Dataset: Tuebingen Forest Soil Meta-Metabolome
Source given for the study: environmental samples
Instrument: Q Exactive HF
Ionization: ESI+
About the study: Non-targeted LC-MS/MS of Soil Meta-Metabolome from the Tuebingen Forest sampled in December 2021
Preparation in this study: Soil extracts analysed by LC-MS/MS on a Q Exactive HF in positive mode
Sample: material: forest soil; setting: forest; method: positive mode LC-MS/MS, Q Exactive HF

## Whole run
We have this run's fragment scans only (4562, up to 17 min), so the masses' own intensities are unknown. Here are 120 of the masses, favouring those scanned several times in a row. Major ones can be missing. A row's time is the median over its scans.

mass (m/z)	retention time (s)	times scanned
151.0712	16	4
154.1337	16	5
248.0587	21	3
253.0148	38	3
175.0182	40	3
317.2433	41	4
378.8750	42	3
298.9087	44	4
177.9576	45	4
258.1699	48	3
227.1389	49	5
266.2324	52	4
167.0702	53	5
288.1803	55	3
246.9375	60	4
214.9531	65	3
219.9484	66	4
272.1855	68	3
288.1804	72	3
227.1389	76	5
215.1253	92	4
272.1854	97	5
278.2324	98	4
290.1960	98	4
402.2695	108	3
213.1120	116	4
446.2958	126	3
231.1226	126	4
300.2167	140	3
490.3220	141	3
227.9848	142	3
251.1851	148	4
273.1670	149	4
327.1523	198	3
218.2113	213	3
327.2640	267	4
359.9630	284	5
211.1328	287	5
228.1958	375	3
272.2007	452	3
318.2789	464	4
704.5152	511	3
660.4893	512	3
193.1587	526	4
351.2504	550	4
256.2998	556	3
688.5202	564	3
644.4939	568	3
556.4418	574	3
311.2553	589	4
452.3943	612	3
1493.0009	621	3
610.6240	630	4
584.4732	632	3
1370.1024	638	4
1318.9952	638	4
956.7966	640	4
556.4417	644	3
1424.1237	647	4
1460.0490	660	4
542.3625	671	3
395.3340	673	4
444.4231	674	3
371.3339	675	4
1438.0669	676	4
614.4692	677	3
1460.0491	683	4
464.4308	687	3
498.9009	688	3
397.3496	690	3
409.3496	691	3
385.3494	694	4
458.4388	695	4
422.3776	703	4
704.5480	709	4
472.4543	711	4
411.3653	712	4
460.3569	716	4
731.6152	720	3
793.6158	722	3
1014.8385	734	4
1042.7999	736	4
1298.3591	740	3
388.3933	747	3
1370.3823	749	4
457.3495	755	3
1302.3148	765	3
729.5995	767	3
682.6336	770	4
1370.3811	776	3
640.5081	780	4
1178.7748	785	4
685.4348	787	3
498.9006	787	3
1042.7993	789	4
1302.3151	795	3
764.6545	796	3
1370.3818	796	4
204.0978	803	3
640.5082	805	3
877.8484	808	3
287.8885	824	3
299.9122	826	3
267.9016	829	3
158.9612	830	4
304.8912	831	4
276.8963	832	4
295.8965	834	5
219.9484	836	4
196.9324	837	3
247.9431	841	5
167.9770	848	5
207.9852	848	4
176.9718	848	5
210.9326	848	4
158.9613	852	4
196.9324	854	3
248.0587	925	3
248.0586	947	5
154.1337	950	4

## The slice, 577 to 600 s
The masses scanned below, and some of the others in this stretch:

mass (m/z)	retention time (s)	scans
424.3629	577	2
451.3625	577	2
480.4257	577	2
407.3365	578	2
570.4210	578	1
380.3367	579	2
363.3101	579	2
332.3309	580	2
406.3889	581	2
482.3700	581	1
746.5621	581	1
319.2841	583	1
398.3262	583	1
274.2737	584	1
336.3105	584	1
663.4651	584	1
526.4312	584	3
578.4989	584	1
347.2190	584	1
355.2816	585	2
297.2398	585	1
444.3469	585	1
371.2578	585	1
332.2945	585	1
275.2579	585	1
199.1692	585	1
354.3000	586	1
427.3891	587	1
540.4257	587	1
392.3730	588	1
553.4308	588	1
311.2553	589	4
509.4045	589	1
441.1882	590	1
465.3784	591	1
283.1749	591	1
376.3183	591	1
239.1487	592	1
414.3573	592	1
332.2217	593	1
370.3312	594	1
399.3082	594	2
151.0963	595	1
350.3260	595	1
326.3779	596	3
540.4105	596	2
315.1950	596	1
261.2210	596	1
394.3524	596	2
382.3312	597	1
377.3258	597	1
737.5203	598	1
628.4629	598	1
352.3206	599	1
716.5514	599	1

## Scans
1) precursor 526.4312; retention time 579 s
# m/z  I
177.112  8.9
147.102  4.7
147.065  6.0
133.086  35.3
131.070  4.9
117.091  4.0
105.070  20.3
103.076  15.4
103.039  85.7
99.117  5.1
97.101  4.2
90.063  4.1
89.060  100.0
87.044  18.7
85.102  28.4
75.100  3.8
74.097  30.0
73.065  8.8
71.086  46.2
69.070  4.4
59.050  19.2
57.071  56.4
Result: Tentative composition C27H60NO8+. Estimated probability 0.75.
Peaks:
- m/z 57.071 C4H9+
- m/z 59.050 C3H7O+
- m/z 69.070 C5H9+
- m/z 71.086 C5H11+
- m/z 73.065 C4H9O+
- m/z 85.102 C6H13+
- m/z 87.044 C4H7O2+
- m/z 97.101 C7H13+
- m/z 99.117 C7H15+
- m/z 103.039 C4H7O3+
- m/z 103.076 C5H11O2+
- m/z 105.070 C8H9+
- m/z 117.091 C6H13O2+
- m/z 131.070 C6H11O3+
- m/z 147.065 C6H11O4+
- m/z 147.102 C7H15O3+

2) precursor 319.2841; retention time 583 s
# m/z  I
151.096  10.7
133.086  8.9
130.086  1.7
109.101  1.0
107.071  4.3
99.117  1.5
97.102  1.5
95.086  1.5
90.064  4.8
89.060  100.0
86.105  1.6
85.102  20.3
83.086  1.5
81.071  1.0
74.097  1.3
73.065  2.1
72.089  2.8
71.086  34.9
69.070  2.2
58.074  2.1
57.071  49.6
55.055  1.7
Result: C18H38O4, seen as [M+H]+. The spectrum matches Triethylene Glycol Monododecyl Ether, C(CO)OCCOCCOCCCCCCCCCCCC (MSI level 2). Branching and double-bond position are not determined by this spectrum.
Peaks:
- m/z 57.071 C4H9+
- m/z 71.086 C5H11+
- m/z 73.065 C4H9O+
- m/z 85.102 C6H13+
- m/z 97.102 C7H13+
- m/z 99.117 C7H15+
- m/z 107.071 C4H11O3+
- m/z 151.096 C6H15O4+ loss of C12H24

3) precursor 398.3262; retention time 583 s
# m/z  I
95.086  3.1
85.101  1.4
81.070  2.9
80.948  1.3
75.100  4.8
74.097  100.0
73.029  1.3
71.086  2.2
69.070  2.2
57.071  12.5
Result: The ion is C23H44NO4+. Estimated probability 0.95.
Peaks:
- m/z 57.071 C4H9+
- m/z 74.097 C4H12N+

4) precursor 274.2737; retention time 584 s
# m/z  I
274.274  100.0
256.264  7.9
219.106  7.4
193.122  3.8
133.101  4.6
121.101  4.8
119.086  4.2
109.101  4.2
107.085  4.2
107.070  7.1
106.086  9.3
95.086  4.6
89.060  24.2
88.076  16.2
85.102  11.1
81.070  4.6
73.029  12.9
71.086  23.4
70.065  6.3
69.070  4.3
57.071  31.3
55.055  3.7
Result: The ion is C16H36NO2+. Estimated probability 1.00.
Peaks:
- m/z 55.055 C4H7+
- m/z 57.071 C4H9+
- m/z 69.070 C5H9+
- m/z 71.086 C5H11+
- m/z 73.029 C3H5O2+
- m/z 81.070 C6H9+
- m/z 85.102 C6H13+ loss of C10H23NO2
- m/z 95.086 C7H11+
- m/z 107.085 C8H11+
- m/z 109.101 C8H13+
- m/z 121.101 C9H13+
- m/z 256.264 C16H34NO+ loss of H2O
- m/z 274.274 C16H36NO2+ (precursor)

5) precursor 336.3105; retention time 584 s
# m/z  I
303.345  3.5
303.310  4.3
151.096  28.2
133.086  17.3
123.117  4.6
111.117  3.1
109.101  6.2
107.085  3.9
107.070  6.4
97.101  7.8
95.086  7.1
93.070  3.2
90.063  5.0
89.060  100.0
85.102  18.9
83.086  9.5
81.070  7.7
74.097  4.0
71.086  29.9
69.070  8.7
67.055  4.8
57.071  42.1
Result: Comes out with scan 2, and the two masses fit one molecule, C18H38O4, as [M+H]+ there and [M+NH4]+ here. Likely Triethylene Glycol Monododecyl Ether, CCCCCCCCCCCCOCCOCCOCCO or a close isomer (C18H38O4, [M+NH4]+). Estimated probability 0.77. Likely class: Organooxygen compounds.
Peaks:
- m/z 57.071 C4H9+
- m/z 67.055 C5H7+
- m/z 69.070 C5H9+
- m/z 71.086 C5H11+
- m/z 81.070 C6H9+
- m/z 83.086 C6H11+
- m/z 85.102 C6H13+
- m/z 95.086 C7H11+
- m/z 97.101 C7H13+
- m/z 107.070 C4H11O3+
- m/z 109.101 C8H13+
- m/z 123.117 C9H15+
- m/z 151.096 C6H15O4+ loss of C12H27N

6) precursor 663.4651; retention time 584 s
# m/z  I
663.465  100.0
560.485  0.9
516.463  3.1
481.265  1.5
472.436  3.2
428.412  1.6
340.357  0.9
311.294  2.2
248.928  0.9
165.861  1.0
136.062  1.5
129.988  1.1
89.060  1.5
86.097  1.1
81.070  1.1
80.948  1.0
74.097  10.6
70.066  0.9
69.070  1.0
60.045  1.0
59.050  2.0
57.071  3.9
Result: By mass alone: 89.060 C4H9O2+, 86.097 C5H12N+, 81.070 C6H9+, 74.097 C4H12N+, 70.066 C4H8N+, 69.070 C5H9+, 59.050 C3H7O+. No formula scored well. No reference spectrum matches.

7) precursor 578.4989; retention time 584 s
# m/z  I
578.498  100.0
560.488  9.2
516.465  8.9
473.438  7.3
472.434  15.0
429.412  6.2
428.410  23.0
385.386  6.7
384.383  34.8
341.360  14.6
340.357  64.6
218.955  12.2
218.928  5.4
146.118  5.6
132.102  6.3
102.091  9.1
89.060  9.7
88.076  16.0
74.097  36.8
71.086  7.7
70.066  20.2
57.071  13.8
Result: By mass alone: 146.118 C7H16NO2+, 132.102 C6H14NO2+, 102.091 C5H12NO+, 89.060 C4H9O2+, 88.076 C4H10NO+, 74.097 C4H12N+, 71.086 C5H11+, 70.066 C4H8N+. Possible markers: 89.060 (polyethylene glycol unit), 70.066 (proline immonium). No formula scored well. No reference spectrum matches.

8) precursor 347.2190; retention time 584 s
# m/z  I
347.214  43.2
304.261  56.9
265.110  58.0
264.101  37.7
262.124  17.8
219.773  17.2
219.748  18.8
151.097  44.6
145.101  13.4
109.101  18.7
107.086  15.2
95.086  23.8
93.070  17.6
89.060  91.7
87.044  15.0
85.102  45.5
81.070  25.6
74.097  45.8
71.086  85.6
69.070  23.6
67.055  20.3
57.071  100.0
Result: The ion is C19H32NaO4+. Another ion of the same compound would help confirm this. Estimated probability 0.97.
Peaks:
- m/z 57.071 C4H9+
- m/z 67.055 C5H7+
- m/z 69.070 C5H9+
- m/z 71.086 C5H11+
- m/z 81.070 C6H9+
- m/z 85.102 C6H13+
- m/z 87.044 C4H7O2+
- m/z 93.070 C7H9+
- m/z 95.086 C7H11+
- m/z 107.086 C8H11+
- m/z 109.101 C8H13+
- m/z 145.101 C11H13+
- m/z 151.097 C6H15O4+ loss of C13H17Na

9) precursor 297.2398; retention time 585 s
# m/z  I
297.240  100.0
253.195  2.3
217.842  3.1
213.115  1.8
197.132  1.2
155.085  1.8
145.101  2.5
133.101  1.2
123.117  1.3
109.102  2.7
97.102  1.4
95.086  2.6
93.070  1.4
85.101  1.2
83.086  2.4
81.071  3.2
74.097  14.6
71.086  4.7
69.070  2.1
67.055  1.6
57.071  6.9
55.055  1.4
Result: The ion is C16H34NaO3+. Another ion of the same compound would help confirm this. Estimated probability 0.98.
Peaks:
- m/z 55.055 C4H7+
- m/z 57.071 C4H9+
- m/z 67.055 C5H7+
- m/z 69.070 C5H9+
- m/z 71.086 C5H11+
- m/z 81.071 C6H9+
- m/z 83.086 C6H11+
- m/z 85.101 C6H13+
- m/z 93.070 C7H9+
- m/z 95.086 C7H11+
- m/z 97.102 C7H13+
- m/z 109.102 C8H13+
- m/z 123.117 C9H15+
- m/z 297.240 C16H34NaO3+ (precursor)

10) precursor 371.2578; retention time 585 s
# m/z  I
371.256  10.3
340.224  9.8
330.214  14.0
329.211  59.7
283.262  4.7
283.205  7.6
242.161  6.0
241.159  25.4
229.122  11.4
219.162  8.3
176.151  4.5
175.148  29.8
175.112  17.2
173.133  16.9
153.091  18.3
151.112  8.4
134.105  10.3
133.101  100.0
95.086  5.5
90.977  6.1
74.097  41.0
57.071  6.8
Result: The ion is C24H35O3+. Estimated probability 0.95.
Peaks:
- m/z 57.071 C4H9+
- m/z 95.086 C7H11+
- m/z 133.101 C10H13+
- m/z 151.112 C10H15O+
- m/z 153.091 C9H13O2+
- m/z 173.133 C13H17+ loss of C11H18O3
- m/z 175.112 C12H15O+ loss of C12H20O2
- m/z 175.148 C13H19+ loss of C11H16O3
- m/z 229.122 C15H17O2+ loss of C9H18O
- m/z 241.159 C17H21O+ loss of C7H14O2
- m/z 371.256 C24H35O3+ (precursor)

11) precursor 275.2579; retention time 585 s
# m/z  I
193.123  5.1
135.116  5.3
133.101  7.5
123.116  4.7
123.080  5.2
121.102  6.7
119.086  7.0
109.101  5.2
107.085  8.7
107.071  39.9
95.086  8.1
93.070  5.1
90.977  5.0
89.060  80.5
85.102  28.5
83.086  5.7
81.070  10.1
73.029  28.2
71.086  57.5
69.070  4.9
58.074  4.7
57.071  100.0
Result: Likely 2-(2-dodecoxyethoxy)ethanol, CCCCCCCCCCCCOCCOCCO or a close isomer (C16H34O3, [M+H]+). Estimated probability 0.74. Likely class: Organooxygen compounds.
Peaks:
- m/z 57.071 C4H9+
- m/z 69.070 C5H9+
- m/z 71.086 C5H11+
- m/z 73.029 C3H5O2+
- m/z 81.070 C6H9+
- m/z 83.086 C6H11+
- m/z 85.102 C6H13+ loss of C10H22O3
- m/z 93.070 C7H9+
- m/z 95.086 C7H11+
- m/z 107.071 C4H11O3+ loss of C12H24
- m/z 107.085 C8H11+
- m/z 109.101 C8H13+
- m/z 121.102 C9H13+
- m/z 123.116 C9H15+
- m/z 135.116 C10H15+

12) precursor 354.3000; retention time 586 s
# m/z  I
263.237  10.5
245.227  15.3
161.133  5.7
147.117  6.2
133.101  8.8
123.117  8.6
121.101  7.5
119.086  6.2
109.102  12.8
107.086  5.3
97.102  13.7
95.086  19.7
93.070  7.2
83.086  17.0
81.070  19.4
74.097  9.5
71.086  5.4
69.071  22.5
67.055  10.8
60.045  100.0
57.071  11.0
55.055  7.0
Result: Ion C21H40NO3+, likely [M+H]+ of C21H39NO3; structure open. Estimated probability 0.73.
Structure candidates, most likely first:
- methyl 10-acetamido-9-hydroxyoctadecanoate, CCCCCCCCC(NC(C)=O)C(O)CCCCCCCC(=O)OC as [M+H-H2O]+ (0.18)
- CCCCCCCCC1N=C(C)OC1CCCCCCCC(=O)OC as [M+H]+ (0.08)
- methyl 8-[(2S,3R)-1-acetyl-3-octylaziridin-2-yl]octanoate, CCCCCCCCC1C(CCCCCCCC(=O)OC)N1C(C)=O as [M+H]+ (0.07)
- CCCCCCCCC1OC(C)=NC1CCCCCCCC(=O)OC as [M+H]+ (0.06)
- none of these (0.61)
Peaks:
- m/z 55.055 C4H7+
- m/z 57.071 C4H9+
- m/z 60.045 C2H6NO+
- m/z 67.055 C5H7+
- m/z 69.071 C5H9+
- m/z 71.086 C5H11+
- m/z 74.097 C4H12N+
- m/z 81.070 C6H9+
- m/z 83.086 C6H11+
- m/z 93.070 C7H9+
- m/z 95.086 C7H11+
- m/z 97.102 C7H13+
- m/z 107.086 C8H11+
- m/z 109.102 C8H13+
- m/z 119.086 C9H11+
- m/z 121.101 C9H13+
- m/z 123.117 C9H15+
- m/z 133.101 C10H13+
- m/z 147.117 C11H15+
- m/z 161.133 C12H17+
- m/z 245.227 C18H29+
- m/z 263.237 C18H31O+ loss of C3H9NO2

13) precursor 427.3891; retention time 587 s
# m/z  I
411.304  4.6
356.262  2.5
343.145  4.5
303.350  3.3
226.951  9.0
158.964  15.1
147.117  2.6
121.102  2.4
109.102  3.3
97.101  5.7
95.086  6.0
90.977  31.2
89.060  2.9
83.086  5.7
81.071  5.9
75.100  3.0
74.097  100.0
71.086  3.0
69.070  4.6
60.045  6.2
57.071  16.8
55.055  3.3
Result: The ion is C25H51N2O3+. Estimated probability 0.91.
Peaks:
- m/z 57.071 C4H9+
- m/z 60.045 C2H6NO+
- m/z 69.070 C5H9+
- m/z 74.097 C4H12N+
- m/z 81.071 C6H9+
- m/z 83.086 C6H11+
- m/z 95.086 C7H11+
- m/z 97.101 C7H13+

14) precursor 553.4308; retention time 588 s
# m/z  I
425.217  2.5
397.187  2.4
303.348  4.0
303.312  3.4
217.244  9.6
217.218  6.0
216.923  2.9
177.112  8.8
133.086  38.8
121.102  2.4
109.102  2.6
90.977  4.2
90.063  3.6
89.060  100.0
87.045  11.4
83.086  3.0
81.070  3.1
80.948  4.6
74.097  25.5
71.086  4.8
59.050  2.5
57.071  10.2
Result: The ion is C29H61O9+. Another ion of the same compound would help confirm this. Estimated probability 0.93.
Peaks:
- m/z 57.071 C4H9+
- m/z 71.086 C5H11+
- m/z 87.045 C4H7O2+
- m/z 89.060 C4H9O2+
- m/z 133.086 C6H13O3+
- m/z 177.112 C8H17O4+

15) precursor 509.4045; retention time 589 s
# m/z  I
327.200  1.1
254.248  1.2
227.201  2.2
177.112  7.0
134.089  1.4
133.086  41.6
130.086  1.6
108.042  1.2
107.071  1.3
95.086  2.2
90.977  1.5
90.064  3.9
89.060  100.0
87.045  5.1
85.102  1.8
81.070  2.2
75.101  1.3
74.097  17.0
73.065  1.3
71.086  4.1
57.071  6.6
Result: The ion is C27H57O8+. Estimated probability 0.97.
Peaks:
- m/z 57.071 C4H9+
- m/z 71.086 C5H11+
- m/z 87.045 C4H7O2+

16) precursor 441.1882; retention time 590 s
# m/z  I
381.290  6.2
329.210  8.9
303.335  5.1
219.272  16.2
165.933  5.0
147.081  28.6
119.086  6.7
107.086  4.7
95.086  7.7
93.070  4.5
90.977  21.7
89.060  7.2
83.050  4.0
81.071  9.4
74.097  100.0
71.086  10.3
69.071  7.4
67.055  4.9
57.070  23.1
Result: By mass alone: 147.081 C10H11O+, 119.086 C9H11+, 95.086 C7H11+, 89.060 C4H9O2+, 81.071 C6H9+, 74.097 C4H12N+, 71.086 C5H11+, 69.071 C5H9+, 57.070 C4H9+. No formula scored well. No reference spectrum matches.

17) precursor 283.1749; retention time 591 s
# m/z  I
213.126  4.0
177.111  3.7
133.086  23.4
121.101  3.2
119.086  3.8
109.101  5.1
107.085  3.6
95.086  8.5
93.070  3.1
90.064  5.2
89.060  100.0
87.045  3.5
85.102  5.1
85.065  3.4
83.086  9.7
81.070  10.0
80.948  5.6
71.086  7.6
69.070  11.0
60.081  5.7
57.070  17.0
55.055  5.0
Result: C12H26O7, seen as [M+H]+; assigned to Hexaethylene glycol, OCCOCCOCCOCCOCCOCCO. Estimated probability 0.91.
Structure candidates for C12H26O7 [M+H]+, most likely first:
- Hexaethylene glycol, OCCOCCOCCOCCOCCOCCO (0.91)
- none of these (0.09)
Peaks:
- m/z 55.055 C4H7+
- m/z 57.070 C4H9+
- m/z 69.070 C5H9+
- m/z 71.086 C5H11+
- m/z 81.070 C6H9+
- m/z 83.086 C6H11+
- m/z 85.102 C6H13+ loss of C6H14O7
- m/z 89.060 C4H9O2+ (piece *CCOCCO)
- m/z 95.086 C7H11+
- m/z 109.101 C8H13+
- m/z 133.086 C6H13O3+ (piece *CCOCCOCCO)

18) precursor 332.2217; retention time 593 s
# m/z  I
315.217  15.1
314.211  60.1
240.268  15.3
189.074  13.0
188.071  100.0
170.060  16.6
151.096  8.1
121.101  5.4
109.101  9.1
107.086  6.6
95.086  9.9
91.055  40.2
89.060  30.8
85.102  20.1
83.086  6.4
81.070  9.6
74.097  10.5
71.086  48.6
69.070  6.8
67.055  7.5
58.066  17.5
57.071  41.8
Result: The ion is C20H30NO3+. Estimated probability 0.99.
Peaks:
- m/z 57.071 C4H9+
- m/z 67.055 C5H7+
- m/z 69.070 C5H9+
- m/z 71.086 C5H11+
- m/z 81.070 C6H9+
- m/z 83.086 C6H11+
- m/z 85.102 C6H13+
- m/z 91.055 C7H7+
- m/z 95.086 C7H11+
- m/z 107.086 C8H11+
- m/z 109.101 C8H13+
- m/z 121.101 C9H13+
- m/z 170.060 C11H8NO+
- m/z 188.071 C11H10NO2+ loss of C9H20O

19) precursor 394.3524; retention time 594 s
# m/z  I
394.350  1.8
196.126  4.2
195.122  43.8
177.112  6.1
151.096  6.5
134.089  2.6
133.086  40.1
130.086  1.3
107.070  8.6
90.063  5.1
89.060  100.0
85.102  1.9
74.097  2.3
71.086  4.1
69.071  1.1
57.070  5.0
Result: Ion C21H48NO5+, likely [M+NH4]+ of C21H44O5; structure open. Estimated probability 0.98. Likely class: Organooxygen compounds.
Structure candidates for C21H44O5 [M+NH4]+, most likely first:
- 2-[2-[2-(2-tridecoxyethoxy)ethoxy]ethoxy]ethanol, CCCCCCCCCCCCCOCCOCCOCCOCCO (0.13)
- 2-[2-[2-(2-tridecan-7-yloxyethoxy)ethoxy]ethoxy]ethanol, CCCCCCC(CCCCCC)OCCOCCOCCOCCO (0.06)
- CCCCCCCCCCCC(C)OCCOCCOCCOCCO (in silico) (0.04)
- none of these (0.77)
Peaks:
- m/z 57.070 C4H9+
- m/z 71.086 C5H11+
- m/z 107.070 C4H11O3+
- m/z 151.096 C6H15O4+
- m/z 195.122 C8H19O5+ loss of C13H29N
- m/z 394.350 C21H48NO5+ (precursor)

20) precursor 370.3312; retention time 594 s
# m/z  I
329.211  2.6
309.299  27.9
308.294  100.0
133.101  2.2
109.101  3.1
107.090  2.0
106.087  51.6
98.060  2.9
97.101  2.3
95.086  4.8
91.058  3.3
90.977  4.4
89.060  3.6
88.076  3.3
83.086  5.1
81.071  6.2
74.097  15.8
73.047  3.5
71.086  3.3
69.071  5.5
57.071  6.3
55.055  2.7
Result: The ion is C22H44NO3+.

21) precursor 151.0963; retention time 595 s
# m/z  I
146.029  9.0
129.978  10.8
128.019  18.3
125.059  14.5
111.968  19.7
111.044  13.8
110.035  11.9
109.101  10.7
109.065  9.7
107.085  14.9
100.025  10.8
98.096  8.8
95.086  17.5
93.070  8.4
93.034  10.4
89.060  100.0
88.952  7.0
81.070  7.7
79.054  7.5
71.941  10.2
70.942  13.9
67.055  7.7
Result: The ion is C6H15O4+. Possibly formed in the source. Much of the strong signal is not assigned to this ion.

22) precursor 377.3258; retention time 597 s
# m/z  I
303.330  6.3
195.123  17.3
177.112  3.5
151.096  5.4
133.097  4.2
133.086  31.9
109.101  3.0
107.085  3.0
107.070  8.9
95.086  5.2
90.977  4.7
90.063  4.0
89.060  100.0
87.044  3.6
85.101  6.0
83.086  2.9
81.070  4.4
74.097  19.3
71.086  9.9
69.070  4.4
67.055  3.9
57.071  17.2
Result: Comes out with scan 19, and the two masses fit one molecule, C21H44O5, as [M+NH4]+ there and [M+H]+ here. Tentatively 2-[2-[2-(2-tridecoxyethoxy)ethoxy]ethoxy]ethanol, CCCCCCCCCCCCCOCCOCCOCCOCCO or a related isomer (C21H44O5, [M+H]+). Estimated probability 0.55. Likely class: Organooxygen compounds.
Peaks:
- m/z 57.071 C4H9+
- m/z 69.070 C5H9+
- m/z 71.086 C5H11+
- m/z 81.070 C6H9+
- m/z 85.101 C6H13+
- m/z 95.086 C7H11+
- m/z 107.070 C4H11O3+
- m/z 195.123 C8H19O5+ loss of C13H26

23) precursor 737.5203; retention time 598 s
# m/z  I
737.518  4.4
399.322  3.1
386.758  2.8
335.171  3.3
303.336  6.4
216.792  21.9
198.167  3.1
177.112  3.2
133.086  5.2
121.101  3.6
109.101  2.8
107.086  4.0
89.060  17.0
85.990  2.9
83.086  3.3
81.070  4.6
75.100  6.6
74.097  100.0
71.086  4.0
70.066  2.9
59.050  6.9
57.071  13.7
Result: By mass alone: 89.060 C4H9O2+, 74.097 C4H12N+, 59.050 C3H7O+. Possible markers: 89.060 (polyethylene glycol unit). No formula scored well. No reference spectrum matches.

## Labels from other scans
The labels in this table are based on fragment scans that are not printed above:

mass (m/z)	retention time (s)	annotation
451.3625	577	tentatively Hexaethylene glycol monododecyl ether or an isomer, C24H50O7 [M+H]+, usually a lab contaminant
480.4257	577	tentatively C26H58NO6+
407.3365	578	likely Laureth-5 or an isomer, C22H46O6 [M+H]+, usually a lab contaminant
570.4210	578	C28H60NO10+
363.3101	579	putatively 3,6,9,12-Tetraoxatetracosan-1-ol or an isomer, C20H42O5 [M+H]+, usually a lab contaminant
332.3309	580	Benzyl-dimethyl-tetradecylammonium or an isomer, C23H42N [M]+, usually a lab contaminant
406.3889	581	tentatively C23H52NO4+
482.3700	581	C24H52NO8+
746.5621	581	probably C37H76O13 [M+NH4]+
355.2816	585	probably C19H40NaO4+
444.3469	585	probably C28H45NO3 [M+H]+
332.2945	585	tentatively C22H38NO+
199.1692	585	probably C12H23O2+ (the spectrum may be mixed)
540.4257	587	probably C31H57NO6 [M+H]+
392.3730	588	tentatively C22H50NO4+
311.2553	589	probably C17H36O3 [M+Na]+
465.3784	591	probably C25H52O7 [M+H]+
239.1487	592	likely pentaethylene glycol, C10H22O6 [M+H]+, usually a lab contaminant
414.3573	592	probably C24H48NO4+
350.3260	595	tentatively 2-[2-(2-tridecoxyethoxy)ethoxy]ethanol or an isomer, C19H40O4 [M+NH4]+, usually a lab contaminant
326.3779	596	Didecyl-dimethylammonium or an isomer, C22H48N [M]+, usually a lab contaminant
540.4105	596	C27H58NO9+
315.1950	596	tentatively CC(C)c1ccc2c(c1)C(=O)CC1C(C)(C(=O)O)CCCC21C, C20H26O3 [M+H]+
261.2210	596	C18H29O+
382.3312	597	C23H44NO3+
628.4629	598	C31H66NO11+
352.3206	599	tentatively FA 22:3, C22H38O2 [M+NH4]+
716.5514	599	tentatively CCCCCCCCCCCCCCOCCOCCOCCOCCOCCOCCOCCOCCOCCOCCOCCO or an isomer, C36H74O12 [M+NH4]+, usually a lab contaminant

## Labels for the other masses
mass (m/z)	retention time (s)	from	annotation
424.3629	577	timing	probably [M+NH4]+ of the molecule that gives 407.3365 (likely Laureth-5 or an isomer), usually a lab contaminant
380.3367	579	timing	probably [M+NH4]+ of the molecule that gives 363.3101 (putatively 3,6,9,12-Tetraoxatetracosan-1-ol or an isomer), usually a lab contaminant
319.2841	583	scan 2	putatively Triethylene Glycol Monododecyl Ether or an isomer, C18H38O4 [M+H]+, usually a lab contaminant
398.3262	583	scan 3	C23H44NO4+
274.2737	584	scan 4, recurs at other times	C16H36NO2+ (perhaps background, or a peak's tail)
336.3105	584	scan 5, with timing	probably [M+NH4]+ of the molecule that gives 319.2841 (putatively Triethylene Glycol Monododecyl Ether or an isomer), usually a lab contaminant
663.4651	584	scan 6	unassigned
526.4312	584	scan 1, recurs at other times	tentatively C27H60NO8+ (perhaps background, or a peak's tail)
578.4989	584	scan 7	unassigned
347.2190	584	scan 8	probably C19H32NaO4+
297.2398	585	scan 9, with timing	probably [M+Na]+ of the molecule that gives 275.2579 (likely 2-(2-dodecoxyethoxy)ethanol or an isomer), usually a lab contaminant
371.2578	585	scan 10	C24H35O3+
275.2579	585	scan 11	likely 2-(2-dodecoxyethoxy)ethanol or an isomer, C16H34O3 [M+H]+, usually a lab contaminant
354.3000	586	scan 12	probably C21H39NO3 [M+H]+
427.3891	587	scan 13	C25H51N2O3+
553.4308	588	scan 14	probably C29H61O9+
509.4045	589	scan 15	C27H57O8+
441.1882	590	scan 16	unassigned
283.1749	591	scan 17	Hexaethylene glycol, C12H26O7 [M+H]+, usually a lab contaminant
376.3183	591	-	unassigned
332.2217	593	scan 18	C20H30NO3+
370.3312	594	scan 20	probably C22H44NO3+
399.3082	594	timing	probably [M+Na]+ of the molecule that gives 377.3258 (C21H44O5), usually a lab contaminant
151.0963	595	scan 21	probably C6H15O4+ (the spectrum may be mixed)
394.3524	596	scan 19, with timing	probably [M+NH4]+ of the molecule that gives 377.3258 (C21H44O5), usually a lab contaminant
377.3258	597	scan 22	tentatively 2-[2-[2-(2-tridecoxyethoxy)ethoxy]ethoxy]ethanol or an isomer, C21H44O5 [M+H]+, usually a lab contaminant
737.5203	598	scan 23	unassigned

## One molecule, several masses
- At 578 s, 2 masses probably come from one molecule, likely Laureth-5 or an isomer (C22H46O6), usually a lab contaminant: 407.3365 [M+H]+ and 424.3629 [M+NH4]+.
- At 579 s, 2 masses probably come from one molecule, putatively 3,6,9,12-Tetraoxatetracosan-1-ol or an isomer (C20H42O5), usually a lab contaminant: 363.3101 [M+H]+ and 380.3367 [M+NH4]+.
- At 583 s, 2 masses probably come from one molecule, putatively Triethylene Glycol Monododecyl Ether or an isomer (C18H38O4), usually a lab contaminant: 319.2841 [M+H]+ and 336.3105 [M+NH4]+.
- At 585 s, 2 masses probably come from one molecule, likely 2-(2-dodecoxyethoxy)ethanol or an isomer (C16H34O3), usually a lab contaminant: 275.2579 [M+H]+ and 297.2398 [M+Na]+.
- At 597 s, 3 masses probably come from one molecule, tentatively 2-[2-[2-(2-tridecoxyethoxy)ethoxy]ethoxy]ethanol or an isomer (C21H44O5), usually a lab contaminant: 377.3258 [M+H]+, 399.3082 [M+Na]+ and 394.3524 [M+NH4]+.